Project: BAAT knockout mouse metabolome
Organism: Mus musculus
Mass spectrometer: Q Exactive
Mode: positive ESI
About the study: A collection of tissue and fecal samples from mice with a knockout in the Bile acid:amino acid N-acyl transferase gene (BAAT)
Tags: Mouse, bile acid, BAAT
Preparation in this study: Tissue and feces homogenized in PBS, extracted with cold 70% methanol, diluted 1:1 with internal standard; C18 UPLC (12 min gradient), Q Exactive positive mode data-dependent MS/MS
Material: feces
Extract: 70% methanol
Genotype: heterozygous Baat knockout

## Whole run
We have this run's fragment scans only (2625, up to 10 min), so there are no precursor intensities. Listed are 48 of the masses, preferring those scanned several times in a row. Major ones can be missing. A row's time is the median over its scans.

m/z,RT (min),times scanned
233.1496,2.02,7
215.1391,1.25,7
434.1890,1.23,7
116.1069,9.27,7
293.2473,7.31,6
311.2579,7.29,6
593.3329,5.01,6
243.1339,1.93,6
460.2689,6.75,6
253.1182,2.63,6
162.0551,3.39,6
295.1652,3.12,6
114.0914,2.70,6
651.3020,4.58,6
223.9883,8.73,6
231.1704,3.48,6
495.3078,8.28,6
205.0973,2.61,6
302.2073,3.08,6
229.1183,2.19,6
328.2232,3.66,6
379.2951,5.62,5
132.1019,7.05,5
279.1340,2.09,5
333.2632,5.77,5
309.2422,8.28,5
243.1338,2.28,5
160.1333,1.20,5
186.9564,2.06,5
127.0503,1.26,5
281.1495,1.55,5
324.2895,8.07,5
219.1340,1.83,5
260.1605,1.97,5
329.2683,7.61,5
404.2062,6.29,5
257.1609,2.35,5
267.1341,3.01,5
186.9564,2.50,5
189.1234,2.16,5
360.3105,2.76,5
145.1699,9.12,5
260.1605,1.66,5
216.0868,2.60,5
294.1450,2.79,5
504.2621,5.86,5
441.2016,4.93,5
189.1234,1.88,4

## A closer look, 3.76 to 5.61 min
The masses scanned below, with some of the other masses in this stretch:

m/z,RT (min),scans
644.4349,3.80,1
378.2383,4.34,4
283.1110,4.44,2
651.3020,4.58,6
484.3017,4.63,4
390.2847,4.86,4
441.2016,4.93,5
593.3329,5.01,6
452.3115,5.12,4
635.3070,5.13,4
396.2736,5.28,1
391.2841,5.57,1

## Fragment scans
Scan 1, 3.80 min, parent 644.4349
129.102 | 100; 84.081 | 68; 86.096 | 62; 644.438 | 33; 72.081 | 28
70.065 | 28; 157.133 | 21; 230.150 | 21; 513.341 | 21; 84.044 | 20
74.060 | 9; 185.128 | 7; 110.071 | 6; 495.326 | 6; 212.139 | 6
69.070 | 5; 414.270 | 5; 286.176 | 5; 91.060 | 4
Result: Best ion formula, uncertain: C30H58N7O8+. Another ion of the same compound would help confirm this.
Peak formulas, by exact mass:
  644.438 C30H58N7O8+ precursor
  414.270 C19H36N5O5+
  286.176 C13H24N3O4+
  230.150 C10H20N3O3+
  212.139 C10H18N3O2+
  185.128 C9H17N2O2+
  157.133 C8H17N2O+
  129.102 C6H13N2O+
  110.071 C5H8N3+
  86.096 C5H12N+
  84.081 C5H10N+
  84.044 C4H6NO+
  74.060 C3H8NO+
  72.081 C4H10N+
  70.065 C4H8N+
  69.070 C5H9+

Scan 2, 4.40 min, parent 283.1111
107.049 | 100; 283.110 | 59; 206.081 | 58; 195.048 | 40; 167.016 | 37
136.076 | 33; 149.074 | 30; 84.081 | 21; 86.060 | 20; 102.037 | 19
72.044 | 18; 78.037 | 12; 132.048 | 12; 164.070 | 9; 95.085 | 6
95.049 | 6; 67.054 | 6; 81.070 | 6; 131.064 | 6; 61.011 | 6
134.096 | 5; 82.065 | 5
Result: Ion C13H19N2O3S+, likely [M+H]+ of C13H18N2O3S; structure open. This scan alone may not settle the call.
Peak formulas, by exact mass:
  283.110 C13H19N2O3S+ precursor
  206.081 C11H12NO3+ (C2H7NS lost)
  195.048 C10H11O2S+ (C3H8N2O lost)
  167.016 C8H7O2S+ (C5H12N2O lost)
  164.070 C9H10NO2+ (C4H9NOS lost)
  149.074 C5H13N2OS+ (C8H6O2 lost)
  136.076 C8H10NO+ (C5H9NO2S lost)
  134.096 C9H12N+ (C4H7NO3S lost)
  132.048 C5H10NOS+ (C8H9NO2 lost)
  131.064 C5H11N2S+ (C8H8O3 lost)
  107.049 C7H7O+ (C6H12N2O2S lost)
  102.037 C4H8NS+ (C9H11NO3 lost)
  95.085 C7H11+ (C6H8N2O3S lost)
  95.049 C6H7O+ (C7H12N2O2S lost)
  86.060 C4H8NO+ (C9H11NO2S lost)
  84.081 C5H10N+ (C8H9NO3S lost)
  82.065 C5H8N+
  81.070 C6H9+
  78.037 C2H8NS+
  72.044 C3H6NO+
  67.054 C5H7+
  61.011 C2H5S+
Candidates for C13H18N2O3S [M+H]+, with the chance of each:
  O=C(CCN=C(O)Cc1ccc(O)cc1)NCCS (in silico), p=0.10
  other, p=0.90

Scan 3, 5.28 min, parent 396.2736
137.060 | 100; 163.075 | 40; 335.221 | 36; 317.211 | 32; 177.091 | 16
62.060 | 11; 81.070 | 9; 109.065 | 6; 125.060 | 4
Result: Ion C22H38NO5+, likely [M+H]+ of C22H37NO5; structure open.
Peak formulas, by exact mass:
  335.221 C20H31O4+ (C2H7NO lost)
  317.211 C20H29O3+
  177.091 C11H13O2+
  163.075 C10H11O2+
  137.060 C8H9O2+
  125.060 C7H9O2+
  109.065 C7H9O+
  81.070 C6H9+
  62.060 C2H8NO+

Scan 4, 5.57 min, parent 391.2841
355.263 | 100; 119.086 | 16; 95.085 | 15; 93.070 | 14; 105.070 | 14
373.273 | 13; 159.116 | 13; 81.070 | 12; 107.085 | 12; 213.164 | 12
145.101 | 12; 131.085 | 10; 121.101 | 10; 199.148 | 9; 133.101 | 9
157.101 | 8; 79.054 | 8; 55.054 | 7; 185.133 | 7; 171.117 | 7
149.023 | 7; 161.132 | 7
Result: Ion C24H39O4+, likely [M+H]+ of C24H38O4; structure open. Class: Steroids and steroid derivatives.
Peak formulas, by exact mass:
  373.273 C24H37O3+ (H2O lost)
  355.263 C24H35O2+ (2 H2O lost)
  213.164 C16H21+ (C8H18O4 lost)
  199.148 C15H19+ (C9H20O4 lost)
  185.133 C14H17+
  171.117 C13H15+
  161.132 C12H17+
  159.116 C12H15+
  157.101 C12H13+
  149.023 C8H5O3+
  145.101 C11H13+
  133.101 C10H13+
  131.085 C10H11+
  121.101 C9H13+
  119.086 C9H11+
  107.085 C8H11+
  105.070 C8H9+
  95.085 C7H11+
  93.070 C7H9+
  81.070 C6H9+
  79.054 C6H7+
  55.054 C4H7+
Candidates for C24H38O4 [M+H]+, with the chance of each:
  3alpha,12beta-Dihydroxy-5beta-chol-9(11)-en-24-oic Acid, CC(CCC(=O)O)C1CCC2C3CCC4CC(O)CCC4(C)C3=CC(O)C12C, p=0.15
  3beta-Hydroxy-11-oxo-5beta-cholan-24-oic Acid, CC(CCC(=O)O)C1CCC2C3CCC4CC(O)CCC4(C)C3C(=O)CC12C, p=0.08
  3alpha,7beta-Dihydroxy-5beta-chol-22-en-24-oic Acid, CC(C=CC(=O)O)C1CCC2C3C(O)CC4CC(O)CCC4(C)C3CCC12C, p=0.06
  7beta-Hydroxy-12-oxo-5beta-cholan-24-oic Acid, CC(CCC(=O)O)C1CCC2C3C(O)CC4CCCCC4(C)C3CC(=O)C12C, p=0.05
  3beta,6beta-Dihydroxychol-4-en-24-oic Acid, CC(CCC(=O)O)C1CCC2C3CC(O)C4=CC(O)CCC4(C)C3CCC12C, p=0.04
  other, p=0.62

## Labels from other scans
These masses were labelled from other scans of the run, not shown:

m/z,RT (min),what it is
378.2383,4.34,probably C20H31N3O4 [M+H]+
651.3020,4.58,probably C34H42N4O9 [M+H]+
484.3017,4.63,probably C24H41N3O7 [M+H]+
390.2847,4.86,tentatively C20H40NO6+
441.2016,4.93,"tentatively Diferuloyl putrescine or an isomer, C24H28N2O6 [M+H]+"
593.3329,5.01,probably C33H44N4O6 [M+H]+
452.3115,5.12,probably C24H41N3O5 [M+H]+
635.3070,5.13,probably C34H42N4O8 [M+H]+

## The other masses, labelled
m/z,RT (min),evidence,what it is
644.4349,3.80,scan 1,tentatively C30H58N7O8+
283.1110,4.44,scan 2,probably C13H18N2O3S [M+H]+
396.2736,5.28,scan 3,probably C22H37NO5 [M+H]+
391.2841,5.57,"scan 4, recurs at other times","probably C24H38O4 [M+H]+ (perhaps background, or a peak's tail)"